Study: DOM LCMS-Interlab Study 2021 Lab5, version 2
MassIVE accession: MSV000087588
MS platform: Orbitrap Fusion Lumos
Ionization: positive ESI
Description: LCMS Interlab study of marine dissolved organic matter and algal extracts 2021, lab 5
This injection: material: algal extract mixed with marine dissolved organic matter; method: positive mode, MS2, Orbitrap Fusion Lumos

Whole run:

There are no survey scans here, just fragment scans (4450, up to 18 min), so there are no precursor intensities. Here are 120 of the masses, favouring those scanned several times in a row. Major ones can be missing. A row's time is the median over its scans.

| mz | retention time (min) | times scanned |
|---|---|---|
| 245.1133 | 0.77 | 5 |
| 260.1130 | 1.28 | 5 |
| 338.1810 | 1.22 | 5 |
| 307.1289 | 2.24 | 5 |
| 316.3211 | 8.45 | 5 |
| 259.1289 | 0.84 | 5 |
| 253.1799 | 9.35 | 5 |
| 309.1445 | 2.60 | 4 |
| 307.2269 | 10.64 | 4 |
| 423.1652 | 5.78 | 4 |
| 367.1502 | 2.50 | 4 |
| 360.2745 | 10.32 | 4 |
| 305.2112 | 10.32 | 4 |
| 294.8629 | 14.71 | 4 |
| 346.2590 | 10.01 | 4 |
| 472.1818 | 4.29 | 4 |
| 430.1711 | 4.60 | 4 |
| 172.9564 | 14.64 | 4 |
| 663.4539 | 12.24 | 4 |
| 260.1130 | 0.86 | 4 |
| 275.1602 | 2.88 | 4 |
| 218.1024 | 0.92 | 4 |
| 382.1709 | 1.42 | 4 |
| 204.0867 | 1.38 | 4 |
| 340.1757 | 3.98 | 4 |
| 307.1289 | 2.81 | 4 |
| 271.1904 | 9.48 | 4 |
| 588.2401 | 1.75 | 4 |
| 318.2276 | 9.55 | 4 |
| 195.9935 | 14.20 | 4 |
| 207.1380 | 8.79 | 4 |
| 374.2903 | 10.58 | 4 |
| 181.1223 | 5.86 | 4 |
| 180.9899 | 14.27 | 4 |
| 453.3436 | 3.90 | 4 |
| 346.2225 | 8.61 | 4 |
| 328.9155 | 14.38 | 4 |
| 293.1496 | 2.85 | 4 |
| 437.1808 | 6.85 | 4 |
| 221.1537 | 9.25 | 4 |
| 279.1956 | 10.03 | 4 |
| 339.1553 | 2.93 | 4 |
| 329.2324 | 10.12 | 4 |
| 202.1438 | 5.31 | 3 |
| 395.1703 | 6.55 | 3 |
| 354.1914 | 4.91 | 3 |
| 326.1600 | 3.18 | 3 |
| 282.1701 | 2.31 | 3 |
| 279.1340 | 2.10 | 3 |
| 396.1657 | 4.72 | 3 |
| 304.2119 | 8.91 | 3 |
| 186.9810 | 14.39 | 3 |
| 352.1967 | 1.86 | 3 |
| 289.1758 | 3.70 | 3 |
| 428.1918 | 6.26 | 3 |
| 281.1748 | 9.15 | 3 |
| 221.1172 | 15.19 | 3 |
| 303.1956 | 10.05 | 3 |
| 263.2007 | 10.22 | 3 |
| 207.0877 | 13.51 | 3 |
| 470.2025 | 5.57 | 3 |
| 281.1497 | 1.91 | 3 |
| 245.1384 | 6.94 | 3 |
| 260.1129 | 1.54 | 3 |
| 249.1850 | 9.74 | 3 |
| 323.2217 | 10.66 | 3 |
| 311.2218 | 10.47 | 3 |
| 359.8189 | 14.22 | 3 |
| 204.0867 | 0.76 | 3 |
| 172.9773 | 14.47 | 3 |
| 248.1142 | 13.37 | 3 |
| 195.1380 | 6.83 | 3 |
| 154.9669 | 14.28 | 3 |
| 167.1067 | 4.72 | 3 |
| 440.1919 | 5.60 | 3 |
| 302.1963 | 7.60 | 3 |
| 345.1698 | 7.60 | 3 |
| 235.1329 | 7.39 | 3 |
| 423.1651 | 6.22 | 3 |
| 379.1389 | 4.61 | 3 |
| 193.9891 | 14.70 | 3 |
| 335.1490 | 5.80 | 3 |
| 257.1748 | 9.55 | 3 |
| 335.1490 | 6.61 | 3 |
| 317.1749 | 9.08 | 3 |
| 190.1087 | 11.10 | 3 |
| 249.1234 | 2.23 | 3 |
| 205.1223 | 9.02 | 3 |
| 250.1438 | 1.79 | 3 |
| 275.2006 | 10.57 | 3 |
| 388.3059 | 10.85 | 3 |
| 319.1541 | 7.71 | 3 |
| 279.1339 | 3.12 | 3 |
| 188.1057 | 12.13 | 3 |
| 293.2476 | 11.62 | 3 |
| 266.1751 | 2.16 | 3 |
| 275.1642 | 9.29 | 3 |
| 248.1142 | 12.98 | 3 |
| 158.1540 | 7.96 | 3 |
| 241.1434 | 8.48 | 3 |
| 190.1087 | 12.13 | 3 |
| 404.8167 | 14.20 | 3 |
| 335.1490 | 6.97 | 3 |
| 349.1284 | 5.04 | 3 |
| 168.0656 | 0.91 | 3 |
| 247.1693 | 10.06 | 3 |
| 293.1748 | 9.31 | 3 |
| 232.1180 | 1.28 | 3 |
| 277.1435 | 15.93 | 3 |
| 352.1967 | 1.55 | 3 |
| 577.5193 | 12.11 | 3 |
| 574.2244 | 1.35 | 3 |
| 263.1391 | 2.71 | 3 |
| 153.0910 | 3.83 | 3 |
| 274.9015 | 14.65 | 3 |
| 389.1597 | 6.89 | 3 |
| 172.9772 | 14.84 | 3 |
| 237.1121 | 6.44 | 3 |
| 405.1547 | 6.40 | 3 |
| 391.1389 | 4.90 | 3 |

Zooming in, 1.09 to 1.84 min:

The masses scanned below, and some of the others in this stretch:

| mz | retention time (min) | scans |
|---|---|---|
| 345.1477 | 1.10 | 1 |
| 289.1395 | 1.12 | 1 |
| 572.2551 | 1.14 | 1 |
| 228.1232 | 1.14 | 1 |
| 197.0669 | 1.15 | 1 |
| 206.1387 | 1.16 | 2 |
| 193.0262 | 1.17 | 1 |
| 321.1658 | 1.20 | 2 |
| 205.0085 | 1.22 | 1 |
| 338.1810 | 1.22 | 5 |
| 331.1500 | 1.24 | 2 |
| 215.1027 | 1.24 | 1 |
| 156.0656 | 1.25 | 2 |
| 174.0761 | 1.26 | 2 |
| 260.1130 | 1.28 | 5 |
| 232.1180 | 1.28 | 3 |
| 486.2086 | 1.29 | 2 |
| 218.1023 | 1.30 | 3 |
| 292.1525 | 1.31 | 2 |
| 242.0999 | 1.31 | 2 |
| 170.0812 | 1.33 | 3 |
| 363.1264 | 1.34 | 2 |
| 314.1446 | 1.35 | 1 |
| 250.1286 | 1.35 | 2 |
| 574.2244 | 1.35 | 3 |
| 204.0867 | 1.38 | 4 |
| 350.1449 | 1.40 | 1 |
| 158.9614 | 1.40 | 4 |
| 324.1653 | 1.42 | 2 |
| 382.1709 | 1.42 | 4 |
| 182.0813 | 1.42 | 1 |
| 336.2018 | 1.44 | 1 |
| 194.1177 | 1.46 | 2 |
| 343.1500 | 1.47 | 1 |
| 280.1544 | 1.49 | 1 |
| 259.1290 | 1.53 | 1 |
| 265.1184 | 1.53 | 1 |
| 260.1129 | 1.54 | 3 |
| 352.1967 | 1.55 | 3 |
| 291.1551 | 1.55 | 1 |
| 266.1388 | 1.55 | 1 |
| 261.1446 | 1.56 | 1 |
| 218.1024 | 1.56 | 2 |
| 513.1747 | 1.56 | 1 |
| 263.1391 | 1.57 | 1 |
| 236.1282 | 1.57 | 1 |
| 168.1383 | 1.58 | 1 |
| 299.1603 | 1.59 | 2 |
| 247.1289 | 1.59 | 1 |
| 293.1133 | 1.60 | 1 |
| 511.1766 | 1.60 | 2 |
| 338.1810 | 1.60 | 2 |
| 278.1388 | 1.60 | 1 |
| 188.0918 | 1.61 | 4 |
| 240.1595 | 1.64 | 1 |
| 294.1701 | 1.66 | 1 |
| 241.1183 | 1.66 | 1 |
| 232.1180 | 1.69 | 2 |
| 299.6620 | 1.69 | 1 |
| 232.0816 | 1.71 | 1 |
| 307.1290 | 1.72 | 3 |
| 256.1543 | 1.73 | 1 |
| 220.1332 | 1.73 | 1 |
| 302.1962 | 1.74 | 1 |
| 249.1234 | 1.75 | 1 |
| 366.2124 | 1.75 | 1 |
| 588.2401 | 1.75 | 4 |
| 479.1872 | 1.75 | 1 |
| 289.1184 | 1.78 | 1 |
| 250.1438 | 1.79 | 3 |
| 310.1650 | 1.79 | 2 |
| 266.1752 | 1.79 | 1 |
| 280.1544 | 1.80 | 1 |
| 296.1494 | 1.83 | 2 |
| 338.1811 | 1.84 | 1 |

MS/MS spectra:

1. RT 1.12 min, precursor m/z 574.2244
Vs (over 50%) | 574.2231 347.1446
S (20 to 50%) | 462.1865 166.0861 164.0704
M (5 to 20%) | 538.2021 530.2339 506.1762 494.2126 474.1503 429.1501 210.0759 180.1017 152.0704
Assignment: Tentative formulas, best first: C24H36N3O13+ 0.44. Neutral losses: 2 H2O to 538.2021. Fragments with one fitting formula: 166.0861 C9H12NO2+, 152.0704 C8H10NO2+.

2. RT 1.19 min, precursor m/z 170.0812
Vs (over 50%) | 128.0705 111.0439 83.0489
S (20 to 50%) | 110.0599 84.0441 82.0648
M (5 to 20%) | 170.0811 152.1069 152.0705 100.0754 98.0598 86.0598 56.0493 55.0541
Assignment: Ion formula C8H12NO3+; adduct and structure open.
Annotated peaks: 55.0541: C4H7+ | 56.0493: C3H6N+ | 82.0648: C5H8N+ loss of C3H4O3 | 83.0489: C5H7O+ loss of C3H5NO2 | 84.0441: C4H6NO+ loss of C4H6O2 | 86.0598: C4H8NO+ loss of C4H4O2 | 98.0598: C5H8NO+ loss of C3H4O2 | 100.0754: C5H10NO+ loss of C3H2O2 | 110.0599: C6H8NO+ loss of C2H4O2 | 111.0439: C6H7O2+ loss of C2H5NO | 128.0705: C6H10NO2+ loss of C2H2O | 152.0705: C8H10NO2+ loss of H2O | 170.0811: precursor

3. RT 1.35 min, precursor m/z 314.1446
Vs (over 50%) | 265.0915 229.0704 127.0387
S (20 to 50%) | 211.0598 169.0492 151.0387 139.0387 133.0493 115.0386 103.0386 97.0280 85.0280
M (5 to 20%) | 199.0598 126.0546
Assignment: Tentatively COC(=O)C1(OC)CC(O)C(O)C(C(O)C(O)CO)O1 or a related isomer (C11H20O9, [M+NH4]+). Class: Organooxygen compounds.
Annotated peaks: 85.0280: C4H5O2+ | 97.0280: C5H5O2+ | 103.0386: C4H7O3+ | 115.0386: C5H7O3+ | 127.0387: C6H7O3+ | 133.0493: C5H9O4+ | 139.0387: C7H7O3+ | 151.0387: C8H7O3+ | 169.0492: C8H9O4+ | 199.0598: C9H11O5+ | 211.0598: C10H11O5+ | 229.0704: C10H13O6+ | 265.0915: C10H17O8+
Ranked candidates for C11H20O9 [M+NH4]+: COC(=O)C1(OC)CC(O)C(O)C(C(O)C(O)CO)O1: 20% | something else: 80%

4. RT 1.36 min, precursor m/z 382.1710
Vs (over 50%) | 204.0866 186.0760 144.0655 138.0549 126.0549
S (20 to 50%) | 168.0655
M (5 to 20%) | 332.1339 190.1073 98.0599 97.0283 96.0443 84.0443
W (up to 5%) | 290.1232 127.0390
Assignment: C15H28NO10+; most likely C15H27NO10 as [M+H]+. No structure assigned. Class: Organooxygen compounds.
Annotated peaks: 84.0443: C4H6NO+ | 96.0443: C5H6NO+ | 97.0283: C5H5O2+ | 98.0599: C5H8NO+ | 126.0549: C6H8NO2+ | 127.0390: C6H7O3+ | 138.0549: C7H8NO2+ | 144.0655: C6H10NO3+ | 168.0655: C8H10NO3+ | 186.0760: C8H12NO4+ | 190.1073: C8H16NO4+ | 204.0866: C8H14NO5+ | 290.1232: C12H20NO7+ loss of C3H8O3 | 332.1339: C14H22NO8+

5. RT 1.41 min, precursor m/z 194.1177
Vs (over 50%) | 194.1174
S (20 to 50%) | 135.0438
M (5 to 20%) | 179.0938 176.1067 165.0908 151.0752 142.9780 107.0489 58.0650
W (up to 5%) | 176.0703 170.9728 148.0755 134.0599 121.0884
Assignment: Ion formula C11H16NO2+; adduct and structure open.
Annotated peaks: 58.0650: C3H8N+ | 107.0489: C7H7O+ loss of C4H9NO | 121.0884: C8H11N+• | 134.0599: C8H8NO+ loss of C3H8O | 135.0438: C8H7O2+ loss of C3H9N | 148.0755: C9H10NO+ loss of C2H6O | 151.0752: C9H11O2+ loss of C2H5N | 165.0908: C10H13O2+ loss of CH3N | 176.1067: C11H14NO+ loss of H2O | 179.0938: C10H13NO2+• | 194.1174: precursor
Ranked candidates for C11H15NO2 [M+H]+: Corypalline, COc1cc2c(cc1O)CN(C)CC2: 7% | 7-methoxy-2-methyl-3,4-dihydro-1H-isoquinolin-6-ol, COc1cc2c(cc1O)CCN(C)C2: 6% | something else: 87%

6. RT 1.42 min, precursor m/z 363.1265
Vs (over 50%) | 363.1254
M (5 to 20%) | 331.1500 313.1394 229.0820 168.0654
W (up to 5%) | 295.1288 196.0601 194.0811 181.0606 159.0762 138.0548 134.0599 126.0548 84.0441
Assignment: Likely calcium adduct ion: CaC13H27N2O5S+.

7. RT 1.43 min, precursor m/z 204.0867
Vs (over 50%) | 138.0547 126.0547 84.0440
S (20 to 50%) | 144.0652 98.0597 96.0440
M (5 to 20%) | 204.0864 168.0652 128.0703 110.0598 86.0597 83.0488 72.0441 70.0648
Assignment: Ion formula C8H14NO5+; adduct and structure open. Class: Organooxygen compounds.
Annotated peaks: 70.0648: C4H8N+ | 72.0441: C3H6NO+ | 83.0488: C5H7O+ | 84.0440: C4H6NO+ | 86.0597: C4H8NO+ | 96.0440: C5H6NO+ | 98.0597: C5H8NO+ | 110.0598: C6H8NO+ loss of C2H6O4 | 126.0547: C6H8NO2+ loss of C2H6O3 | 128.0703: C6H10NO2+ loss of C2H4O3 | 138.0547: C7H8NO2+ | 144.0652: C6H10NO3+ loss of C2H4O2 | 168.0652: C8H10NO3+ loss of 2 H2O | 204.0864: precursor

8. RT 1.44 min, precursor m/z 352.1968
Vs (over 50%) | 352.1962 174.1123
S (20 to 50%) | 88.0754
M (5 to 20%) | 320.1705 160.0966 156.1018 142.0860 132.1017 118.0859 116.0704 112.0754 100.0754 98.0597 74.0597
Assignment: Ion formula C15H30NO8+; adduct and structure open.
Annotated peaks: 74.0597: C3H8NO+ | 88.0754: C4H10NO+ | 98.0597: C5H8NO+ | 100.0754: C5H10NO+ | 112.0754: C6H10NO+ | 116.0704: C5H10NO2+ | 118.0859: C5H12NO2+ | 132.1017: C6H14NO2+ | 142.0860: C7H12NO2+ | 156.1018: C8H14NO2+ | 160.0966: C7H14NO3+ | 174.1123: C8H16NO3+ | 320.1705: C14H26NO7+ loss of CH4O | 352.1962: precursor

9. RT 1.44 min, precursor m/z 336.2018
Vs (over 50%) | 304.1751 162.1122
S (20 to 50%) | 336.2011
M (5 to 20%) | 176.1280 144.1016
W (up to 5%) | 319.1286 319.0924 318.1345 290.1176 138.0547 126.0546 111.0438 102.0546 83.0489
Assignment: C15H30NO7+; most likely C15H29NO7 as [M+H]+. No structure assigned.
Annotated peaks: 144.1016: C7H14NO2+ | 162.1122: C7H16NO3+ | 176.1280: C8H18NO3+ | 304.1751: C14H26NO6+ loss of CH4O | 336.2011: precursor

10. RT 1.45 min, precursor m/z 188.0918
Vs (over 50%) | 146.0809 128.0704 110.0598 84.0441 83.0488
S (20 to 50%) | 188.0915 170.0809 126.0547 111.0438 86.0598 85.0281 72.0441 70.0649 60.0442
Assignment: Ion formula C8H14NO4+; adduct and structure open. Class: Organooxygen compounds. May be an in-source fragment.
Annotated peaks: 60.0442: C2H6NO+ | 70.0649: C4H8N+ | 72.0441: C3H6NO+ | 83.0488: C5H7O+ | 84.0441: C4H6NO+ | 85.0281: C4H5O2+ | 86.0598: C4H8NO+ | 110.0598: C6H8NO+ loss of C2H6O3 | 111.0438: C6H7O2+ loss of C2H7NO2 | 126.0547: C6H8NO2+ loss of C2H6O2 | 128.0704: C6H10NO2+ loss of C2H4O2 | 146.0809: C6H12NO3+ loss of C2H2O | 170.0809: C8H12NO3+ loss of H2O | 188.0915: precursor

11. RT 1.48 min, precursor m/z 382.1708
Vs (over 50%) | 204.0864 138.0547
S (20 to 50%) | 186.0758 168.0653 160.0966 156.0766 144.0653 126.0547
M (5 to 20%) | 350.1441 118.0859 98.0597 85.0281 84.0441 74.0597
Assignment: Tentatively alpha-Fucp-(1->3)-GlcpNAcOMe, COC1OC(CO)C(O)C(OC2OC(C)C(O)C(O)C2O)C1NC(C)=O or a related isomer (C15H27NO10, [M+H]+). Class: Organooxygen compounds.
Annotated peaks: 74.0597: C3H8NO+ | 84.0441: C4H6NO+ | 85.0281: C4H5O2+ | 98.0597: C5H8NO+ | 118.0859: C5H12NO2+ | 126.0547: C6H8NO2+ | 138.0547: C7H8NO2+ | 144.0653: C6H10NO3+ | 160.0966: C7H14NO3+ | 168.0653: C8H10NO3+ | 186.0758: C8H12NO4+ | 204.0864: C8H14NO5+ | 350.1441: C14H24NO9+ loss of CH4O

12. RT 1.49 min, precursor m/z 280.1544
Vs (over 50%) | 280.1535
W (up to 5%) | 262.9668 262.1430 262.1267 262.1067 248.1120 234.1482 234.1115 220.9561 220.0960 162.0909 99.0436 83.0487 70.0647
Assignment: Ion formula C15H22NO4+; adduct and structure open.
Annotated peaks: 70.0647: C4H8N+ | 83.0487: C5H7O+ | 99.0436: C5H7O2+ | 162.0909: C10H12NO+ | 220.0960: C12H14NO3+ loss of C3H8O | 234.1115: C13H16NO3+ loss of C2H6O | 234.1482: C14H20NO2+ loss of CH2O2 | 262.1430: C15H20NO3+ loss of H2O | 280.1535: precursor

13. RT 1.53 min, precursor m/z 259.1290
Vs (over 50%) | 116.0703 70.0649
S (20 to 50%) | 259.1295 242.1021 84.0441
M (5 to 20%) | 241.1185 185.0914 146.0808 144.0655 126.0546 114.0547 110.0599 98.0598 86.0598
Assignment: C11H19N2O5+; most likely C11H18N2O5 as [M+H]+. No structure assigned. Class: Carboxylic acids and derivatives.
Annotated peaks: 70.0649: C4H8N+ | 84.0441: C4H6NO+ | 86.0598: C4H8NO+ | 98.0598: C5H8NO+ | 110.0599: C6H8NO+ | 114.0547: C5H8NO2+ | 116.0703: C5H10NO2+ | 126.0546: C6H8NO2+ | 144.0655: C6H10NO3+ | 146.0808: C6H12NO3+ | 185.0914: C8H13N2O3+ loss of C3H6O2 | 241.1185: C11H17N2O4+ loss of H2O | 242.1021: C11H16NO5+ loss of NH3 | 259.1295: precursor

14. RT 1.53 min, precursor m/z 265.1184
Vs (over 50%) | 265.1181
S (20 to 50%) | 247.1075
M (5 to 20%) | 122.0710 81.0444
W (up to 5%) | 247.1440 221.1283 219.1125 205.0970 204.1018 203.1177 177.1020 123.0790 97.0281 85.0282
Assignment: Ion formula C13H17N2O4+; adduct and structure open.
Annotated peaks: 81.0444: C4H5N2+ | 85.0282: C4H5O2+ | 97.0281: C5H5O2+ | 177.1020: C10H13N2O+ loss of C3H4O3 | 203.1177: C12H15N2O+ loss of CH2O3 | 204.1018: C12H14NO2+ loss of CH3NO2 | 205.0970: C11H13N2O2+ loss of C2H4O2 | 219.1125: C12H15N2O2+ loss of CH2O2 | 221.1283: C12H17N2O2+ loss of CO2 | 247.1075: C13H15N2O3+ loss of H2O | 265.1181: precursor

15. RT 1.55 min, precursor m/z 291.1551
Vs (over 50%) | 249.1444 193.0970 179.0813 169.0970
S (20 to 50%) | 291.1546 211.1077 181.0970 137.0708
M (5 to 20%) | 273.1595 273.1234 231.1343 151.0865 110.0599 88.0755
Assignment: C12H23N2O6+; most likely C12H22N2O6 as [M+H]+. No structure assigned.
Annotated peaks: 88.0755: C4H10NO+ | 110.0599: C6H8NO+ | 137.0708: C7H9N2O+ | 151.0865: C8H11N2O+ | 169.0970: C8H13N2O2+ | 179.0813: C9H11N2O2+ | 181.0970: C9H13N2O2+ | 193.0970: C10H13N2O2+ | 211.1077: C10H15N2O3+ | 231.1343: C10H19N2O4+ loss of C2H4O2 | 249.1444: C10H21N2O5+ loss of C2H2O | 291.1546: precursor

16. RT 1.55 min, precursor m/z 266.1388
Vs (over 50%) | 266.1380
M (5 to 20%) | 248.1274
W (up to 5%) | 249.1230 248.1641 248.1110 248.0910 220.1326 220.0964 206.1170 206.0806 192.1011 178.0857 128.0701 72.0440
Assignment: Ion formula C14H20NO4+; adduct and structure open.
Annotated peaks: 72.0440: C3H6NO+ | 128.0701: C6H10NO2+ | 178.0857: C10H12NO2+ loss of C4H8O2 | 192.1011: C11H14NO2+ loss of C3H6O2 | 206.0806: C11H12NO3+ loss of C3H8O | 206.1170: C12H16NO2+ loss of C2H4O2 | 220.0964: C12H14NO3+ loss of C2H6O | 220.1326: C13H18NO2+ loss of CH2O2 | 248.1274: C14H18NO3+ loss of H2O | 266.1380: precursor

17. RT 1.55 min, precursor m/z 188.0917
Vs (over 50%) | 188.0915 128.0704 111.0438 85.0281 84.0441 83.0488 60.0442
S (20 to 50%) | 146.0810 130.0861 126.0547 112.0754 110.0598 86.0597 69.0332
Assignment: Ion formula C8H14NO4+; adduct and structure open. Class: Organooxygen compounds. May be an in-source fragment.
Annotated peaks: 60.0442: C2H6NO+ | 69.0332: C4H5O+ | 83.0488: C5H7O+ | 84.0441: C4H6NO+ | 85.0281: C4H5O2+ | 86.0597: C4H8NO+ | 110.0598: C6H8NO+ loss of C2H6O3 | 111.0438: C6H7O2+ loss of C2H7NO2 | 112.0754: C6H10NO+ loss of C2H4O3 | 126.0547: C6H8NO2+ loss of C2H6O2 | 128.0704: C6H10NO2+ loss of C2H4O2 | 130.0861: C6H12NO2+ loss of C2H2O2 | 146.0810: C6H12NO3+ loss of C2H2O | 188.0915: precursor

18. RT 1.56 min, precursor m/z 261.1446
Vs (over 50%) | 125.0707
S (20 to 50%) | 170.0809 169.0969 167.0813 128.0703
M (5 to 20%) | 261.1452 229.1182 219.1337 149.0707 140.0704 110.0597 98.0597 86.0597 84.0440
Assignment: C11H21N2O5+; most likely C11H20N2O5 as [M+H]+. No structure assigned.
Annotated peaks: 84.0440: C4H6NO+ | 86.0597: C4H8NO+ | 98.0597: C5H8NO+ | 110.0597: C6H8NO+ | 125.0707: C6H9N2O+ | 128.0703: C6H10NO2+ | 140.0704: C7H10NO2+ | 149.0707: C8H9N2O+ | 167.0813: C8H11N2O2+ | 169.0969: C8H13N2O2+ loss of C3H8O3 | 170.0809: C8H12NO3+ loss of C3H9NO2 | 219.1337: C9H19N2O4+ loss of C2H2O | 229.1182: C10H17N2O4+ loss of CH4O | 261.1452: precursor

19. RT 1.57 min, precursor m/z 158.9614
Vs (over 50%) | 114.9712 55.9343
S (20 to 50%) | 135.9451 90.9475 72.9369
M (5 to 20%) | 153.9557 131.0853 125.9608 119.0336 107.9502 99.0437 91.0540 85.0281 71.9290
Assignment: Reads as salt cluster ion.

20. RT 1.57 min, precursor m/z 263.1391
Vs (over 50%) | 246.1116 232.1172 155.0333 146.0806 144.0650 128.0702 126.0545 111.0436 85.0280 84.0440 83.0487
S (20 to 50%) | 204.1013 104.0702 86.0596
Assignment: Ion formula probably C14H19N2O3+. The call may need more than this one scan.
Annotated peaks: 83.0487: C5H7O+ | 84.0440: C4H6NO+ | 85.0280: C4H5O2+ | 86.0596: C4H8NO+ | 104.0702: C4H10NO2+ | 111.0436: C6H7O2+ | 126.0545: C6H8NO2+ | 128.0702: C6H10NO2+ | 144.0650: C6H10NO3+ | 146.0806: C6H12NO3+ | 204.1013: C12H14NO2+ loss of C2H5NO | 246.1116: C14H16NO3+ loss of NH3

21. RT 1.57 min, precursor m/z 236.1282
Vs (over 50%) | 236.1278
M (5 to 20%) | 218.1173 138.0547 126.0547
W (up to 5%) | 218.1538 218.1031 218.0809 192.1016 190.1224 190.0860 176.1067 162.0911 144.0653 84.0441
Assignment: Ion formula C13H18NO3+; adduct and structure open.
Annotated peaks: 84.0441: C4H6NO+ | 126.0547: C6H8NO2+ | 138.0547: C7H8NO2+ loss of C6H10O | 144.0653: C6H10NO3+ loss of C7H8 | 162.0911: C10H12NO+ loss of C3H6O2 | 176.1067: C11H14NO+ loss of C2H4O2 | 190.0860: C11H12NO2+ loss of C2H6O | 190.1224: C12H16NO+ loss of CH2O2 | 192.1016: C11H14NO2+ loss of C2H4O | 218.1173: C13H16NO2+ loss of H2O | 236.1278: precursor

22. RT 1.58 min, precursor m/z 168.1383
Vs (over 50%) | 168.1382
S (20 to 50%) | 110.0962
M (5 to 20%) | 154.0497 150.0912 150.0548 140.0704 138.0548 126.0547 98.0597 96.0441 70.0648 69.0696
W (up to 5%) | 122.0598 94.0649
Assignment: C10H18NO+; most likely C10H17NO as [M+H]+. No structure assigned.
Annotated peaks: 69.0696: C5H9+ loss of C5H9NO | 70.0648: C4H8N+ loss of C6H10O | 94.0649: C6H8N+ loss of C4H10O | 96.0441: C5H6NO+ loss of C5H12 | 98.0597: C5H8NO+ loss of C5H10 | 110.0962: C7H12N+ loss of C3H6O | 168.1382: precursor

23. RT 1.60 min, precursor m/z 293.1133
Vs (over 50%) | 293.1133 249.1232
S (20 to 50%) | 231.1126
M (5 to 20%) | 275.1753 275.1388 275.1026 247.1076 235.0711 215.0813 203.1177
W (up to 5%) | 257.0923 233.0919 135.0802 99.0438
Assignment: Ion formula C14H17N2O5+; adduct and structure open.
Annotated peaks: 99.0438: C5H7O2+ | 135.0802: C9H11O+ | 203.1177: C12H15N2O+ loss of C2H2O4 | 215.0813: C12H11N2O2+ loss of C2H6O3 | 231.1126: C13H15N2O2+ loss of CH2O3 | 233.0919: C12H13N2O3+ loss of C2H4O2 | 235.0711: C11H11N2O4+ loss of C3H6O | 247.1076: C13H15N2O3+ loss of CH2O2 | 249.1232: C13H17N2O3+ loss of CO2 | 257.0923: C14H13N2O3+ loss of 2 H2O | 275.1026: C14H15N2O4+ loss of H2O | 293.1133: precursor

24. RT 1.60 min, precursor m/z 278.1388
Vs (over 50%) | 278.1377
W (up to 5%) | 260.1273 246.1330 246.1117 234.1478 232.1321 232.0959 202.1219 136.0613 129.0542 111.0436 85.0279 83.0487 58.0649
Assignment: Ion formula C15H20NO4+; adduct and structure open.
Annotated peaks: 58.0649: C3H8N+ | 83.0487: C5H7O+ | 85.0279: C4H5O2+ | 111.0436: C6H7O2+ | 129.0542: C6H9O3+ | 202.1219: C13H16NO+ loss of C2H4O3 | 232.0959: C13H14NO3+ loss of C2H6O | 232.1321: C14H18NO2+ loss of CH2O2 | 234.1478: C14H20NO2+ loss of CO2 | 246.1117: C14H16NO3+ loss of CH4O | 260.1273: C15H18NO3+ loss of H2O | 278.1377: precursor

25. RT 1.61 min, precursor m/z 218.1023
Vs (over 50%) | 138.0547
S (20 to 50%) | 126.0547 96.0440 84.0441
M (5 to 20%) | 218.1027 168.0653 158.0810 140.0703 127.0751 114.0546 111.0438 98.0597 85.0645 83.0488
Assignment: Ion formula C9H16NO5+; adduct and structure open.
Annotated peaks: 83.0488: C5H7O+ | 84.0441: C4H6NO+ | 85.0645: C5H9O+ | 96.0440: C5H6NO+ | 98.0597: C5H8NO+ | 111.0438: C6H7O2+ | 114.0546: C5H8NO2+ | 126.0547: C6H8NO2+ loss of C3H8O3 | 127.0751: C7H11O2+ loss of C2H5NO3 | 138.0547: C7H8NO2+ | 140.0703: C7H10NO2+ loss of C2H6O3 | 158.0810: C7H12NO3+ loss of C2H4O2 | 168.0653: C8H10NO3+ | 218.1027: precursor

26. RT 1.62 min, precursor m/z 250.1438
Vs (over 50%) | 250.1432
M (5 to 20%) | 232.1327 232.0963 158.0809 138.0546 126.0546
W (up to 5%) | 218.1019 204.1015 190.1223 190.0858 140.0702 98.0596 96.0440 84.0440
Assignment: Ion formula C14H20NO3+; adduct and structure open.
Annotated peaks: 84.0440: C4H6NO+ | 96.0440: C5H6NO+ | 98.0596: C5H8NO+ | 126.0546: C6H8NO2+ | 138.0546: C7H8NO2+ | 140.0702: C7H10NO2+ | 158.0809: C7H12NO3+ loss of C7H8 | 190.0858: C11H12NO2+ loss of C3H8O | 190.1223: C12H16NO+ loss of C2H4O2 | 204.1015: C12H14NO2+ loss of C2H6O | 232.1327: C14H18NO2+ loss of H2O | 250.1432: precursor

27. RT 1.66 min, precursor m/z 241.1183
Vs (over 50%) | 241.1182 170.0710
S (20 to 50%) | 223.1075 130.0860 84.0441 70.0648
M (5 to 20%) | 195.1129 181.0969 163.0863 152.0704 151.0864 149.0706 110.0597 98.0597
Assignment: Ion formula C11H17N2O4+; adduct and structure open. Class: Carboxylic acids and derivatives.
Annotated peaks: 70.0648: C4H8N+ | 84.0441: C4H6NO+ | 98.0597: C5H8NO+ | 110.0597: C6H8NO+ | 130.0860: C6H12NO2+ | 149.0706: C8H9N2O+ loss of C3H8O3 | 151.0864: C8H11N2O+ loss of C3H6O3 | 152.0704: C8H10NO2+ loss of C3H7NO2 | 163.0863: C9H11N2O+ loss of C2H6O3 | 181.0969: C9H13N2O2+ loss of C2H4O2 | 195.1129: C10H15N2O2+ loss of CH2O2 | 223.1075: C11H15N2O3+ loss of H2O | 241.1182: precursor

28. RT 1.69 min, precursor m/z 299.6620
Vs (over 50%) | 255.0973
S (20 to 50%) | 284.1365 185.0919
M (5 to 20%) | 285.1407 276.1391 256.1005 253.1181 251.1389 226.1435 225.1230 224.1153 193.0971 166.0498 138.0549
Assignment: No annotation.

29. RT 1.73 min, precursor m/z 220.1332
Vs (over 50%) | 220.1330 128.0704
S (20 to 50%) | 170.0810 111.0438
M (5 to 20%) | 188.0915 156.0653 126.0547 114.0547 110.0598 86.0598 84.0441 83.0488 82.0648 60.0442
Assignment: C13H18NO2+; most likely C13H17NO2 as [M+H]+. No structure assigned.
Annotated peaks: 60.0442: C2H6NO+ | 82.0648: C5H8N+ | 83.0488: C5H7O+ | 84.0441: C4H6NO+ | 86.0598: C4H8NO+ | 110.0598: C6H8NO+ | 111.0438: C6H7O2+ | 114.0547: C5H8NO2+ | 126.0547: C6H8NO2+ loss of C7H10 | 128.0704: C6H10NO2+ loss of C7H8 | 220.1330: precursor

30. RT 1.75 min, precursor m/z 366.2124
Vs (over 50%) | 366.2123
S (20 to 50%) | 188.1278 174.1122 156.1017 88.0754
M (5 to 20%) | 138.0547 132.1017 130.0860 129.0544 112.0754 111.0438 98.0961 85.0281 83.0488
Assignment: C16H32NO8+; most likely C16H31NO8 as [M+H]+. No structure assigned.
Annotated peaks: 83.0488: C5H7O+ | 85.0281: C4H5O2+ | 88.0754: C4H10NO+ | 98.0961: C6H12N+ | 111.0438: C6H7O2+ | 112.0754: C6H10NO+ | 129.0544: C6H9O3+ | 130.0860: C6H12NO2+ | 132.1017: C6H14NO2+ | 138.0547: C7H8NO2+ | 156.1017: C8H14NO2+ | 174.1122: C8H16NO3+ | 188.1278: C9H18NO3+ | 366.2123: precursor

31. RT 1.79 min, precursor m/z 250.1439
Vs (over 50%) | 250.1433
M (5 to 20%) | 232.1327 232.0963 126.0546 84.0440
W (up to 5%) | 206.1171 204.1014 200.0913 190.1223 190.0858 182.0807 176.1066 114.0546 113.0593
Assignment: Ion formula C14H20NO3+; adduct and structure open.
Annotated peaks: 84.0440: C4H6NO+ | 113.0593: C6H9O2+ | 114.0546: C5H8NO2+ | 126.0546: C6H8NO2+ | 176.1066: C11H14NO+ loss of C3H6O2 | 182.0807: C9H12NO3+ loss of C5H8 | 190.0858: C11H12NO2+ loss of C3H8O | 190.1223: C12H16NO+ loss of C2H4O2 | 204.1014: C12H14NO2+ loss of C2H6O | 206.1171: C12H16NO2+ loss of C2H4O | 232.1327: C14H18NO2+ loss of H2O | 250.1433: precursor

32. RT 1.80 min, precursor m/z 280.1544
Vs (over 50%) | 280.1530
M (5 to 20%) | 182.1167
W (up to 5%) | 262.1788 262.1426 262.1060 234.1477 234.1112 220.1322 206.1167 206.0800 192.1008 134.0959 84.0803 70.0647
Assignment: Ion formula C15H22NO4+; adduct and structure open.
Annotated peaks: 70.0647: C4H8N+ | 84.0803: C5H10N+ | 134.0959: C9H12N+ | 182.1167: C10H16NO2+ loss of C5H6O2 | 192.1008: C11H14NO2+ loss of C4H8O2 | 206.0800: C11H12NO3+ loss of C4H10O | 206.1167: C12H16NO2+ loss of C3H6O2 | 220.1322: C13H18NO2+ loss of C2H4O2 | 234.1112: C13H16NO3+ loss of C2H6O | 234.1477: C14H20NO2+ loss of CH2O2 | 262.1426: C15H20NO3+ loss of H2O | 280.1530: precursor

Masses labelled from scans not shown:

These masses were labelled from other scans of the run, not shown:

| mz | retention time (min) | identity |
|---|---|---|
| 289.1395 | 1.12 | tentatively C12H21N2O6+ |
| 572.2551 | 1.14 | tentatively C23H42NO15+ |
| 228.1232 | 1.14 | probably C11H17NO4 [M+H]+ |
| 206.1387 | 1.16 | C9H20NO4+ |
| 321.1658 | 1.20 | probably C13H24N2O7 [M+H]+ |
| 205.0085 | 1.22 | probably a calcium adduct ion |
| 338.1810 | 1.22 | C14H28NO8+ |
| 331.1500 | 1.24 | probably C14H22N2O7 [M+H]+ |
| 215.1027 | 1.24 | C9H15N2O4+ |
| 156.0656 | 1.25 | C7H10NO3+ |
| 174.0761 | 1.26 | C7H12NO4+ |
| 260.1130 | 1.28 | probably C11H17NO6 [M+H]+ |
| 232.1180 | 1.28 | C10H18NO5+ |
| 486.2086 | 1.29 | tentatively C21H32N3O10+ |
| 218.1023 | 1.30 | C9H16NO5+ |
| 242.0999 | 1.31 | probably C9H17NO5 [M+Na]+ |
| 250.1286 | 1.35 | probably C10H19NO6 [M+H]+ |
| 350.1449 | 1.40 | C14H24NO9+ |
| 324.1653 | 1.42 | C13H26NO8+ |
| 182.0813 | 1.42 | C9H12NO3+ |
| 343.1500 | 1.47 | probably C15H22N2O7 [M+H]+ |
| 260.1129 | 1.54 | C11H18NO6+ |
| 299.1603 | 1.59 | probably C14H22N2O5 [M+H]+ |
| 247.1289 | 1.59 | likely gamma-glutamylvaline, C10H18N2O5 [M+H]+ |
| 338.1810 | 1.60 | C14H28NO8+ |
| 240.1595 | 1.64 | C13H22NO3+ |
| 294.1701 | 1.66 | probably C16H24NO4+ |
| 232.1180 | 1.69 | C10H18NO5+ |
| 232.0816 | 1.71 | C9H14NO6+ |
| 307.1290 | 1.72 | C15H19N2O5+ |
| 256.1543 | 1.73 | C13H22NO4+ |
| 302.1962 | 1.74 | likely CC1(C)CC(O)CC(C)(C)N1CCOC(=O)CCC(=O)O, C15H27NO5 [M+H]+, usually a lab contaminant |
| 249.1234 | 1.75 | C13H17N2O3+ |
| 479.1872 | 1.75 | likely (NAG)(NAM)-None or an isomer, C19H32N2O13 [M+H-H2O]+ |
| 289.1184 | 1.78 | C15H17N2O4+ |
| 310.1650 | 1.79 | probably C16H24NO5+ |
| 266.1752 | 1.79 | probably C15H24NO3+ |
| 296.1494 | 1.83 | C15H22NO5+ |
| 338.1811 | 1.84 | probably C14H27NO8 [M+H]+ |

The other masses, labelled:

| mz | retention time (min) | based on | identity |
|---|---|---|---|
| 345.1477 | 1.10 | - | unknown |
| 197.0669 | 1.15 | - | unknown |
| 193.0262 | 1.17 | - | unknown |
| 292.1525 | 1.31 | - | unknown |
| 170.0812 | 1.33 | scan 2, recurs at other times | C8H12NO3+ (perhaps background, or a peak's tail) |
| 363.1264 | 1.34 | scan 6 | probably a calcium adduct ion |
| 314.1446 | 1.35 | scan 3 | tentatively COC(=O)C1(OC)CC(O)C(O)C(C(O)C(O)CO)O1 or an isomer, C11H20O9 [M+NH4]+ |
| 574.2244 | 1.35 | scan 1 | unknown |
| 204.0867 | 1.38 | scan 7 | C8H14NO5+ |
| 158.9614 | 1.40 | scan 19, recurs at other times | probably a salt cluster ion (perhaps background, or a peak's tail) |
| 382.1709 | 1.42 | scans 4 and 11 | tentatively alpha-Fucp-(1->3)-GlcpNAcOMe or an isomer, C15H27NO10 [M+H]+ |
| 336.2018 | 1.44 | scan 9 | probably C15H29NO7 [M+H]+ |
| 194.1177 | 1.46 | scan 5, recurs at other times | C11H16NO2+ (perhaps background, or a peak's tail) |
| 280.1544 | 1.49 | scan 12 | C15H22NO4+ |
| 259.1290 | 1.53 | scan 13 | probably C11H18N2O5 [M+H]+ |
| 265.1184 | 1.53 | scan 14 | C13H17N2O4+ |
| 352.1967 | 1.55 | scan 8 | C15H30NO8+ |
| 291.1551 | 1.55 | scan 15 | probably C12H22N2O6 [M+H]+ |
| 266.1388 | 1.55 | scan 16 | C14H20NO4+ |
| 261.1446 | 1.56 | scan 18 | probably C11H20N2O5 [M+H]+ |
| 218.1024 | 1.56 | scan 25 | C9H16NO5+ |
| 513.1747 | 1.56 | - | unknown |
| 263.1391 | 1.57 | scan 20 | tentatively C14H19N2O3+ |
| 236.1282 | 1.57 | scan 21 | C13H18NO3+ |
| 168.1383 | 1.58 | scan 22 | probably C10H17NO [M+H]+ |
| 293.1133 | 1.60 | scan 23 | C14H17N2O5+ |
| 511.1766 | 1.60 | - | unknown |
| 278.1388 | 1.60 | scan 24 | C15H20NO4+ |
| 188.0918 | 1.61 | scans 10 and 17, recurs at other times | C8H14NO4+ (perhaps background, or a peak's tail) |
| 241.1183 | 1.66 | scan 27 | C11H17N2O4+ |
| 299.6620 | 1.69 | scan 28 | unknown |
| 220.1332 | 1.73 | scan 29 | probably C13H17NO2 [M+H]+ |
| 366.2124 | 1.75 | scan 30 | probably C16H31NO8 [M+H]+ |
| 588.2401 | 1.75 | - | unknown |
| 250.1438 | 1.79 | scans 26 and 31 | C14H20NO3+ |
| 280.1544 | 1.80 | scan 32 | C15H22NO4+ |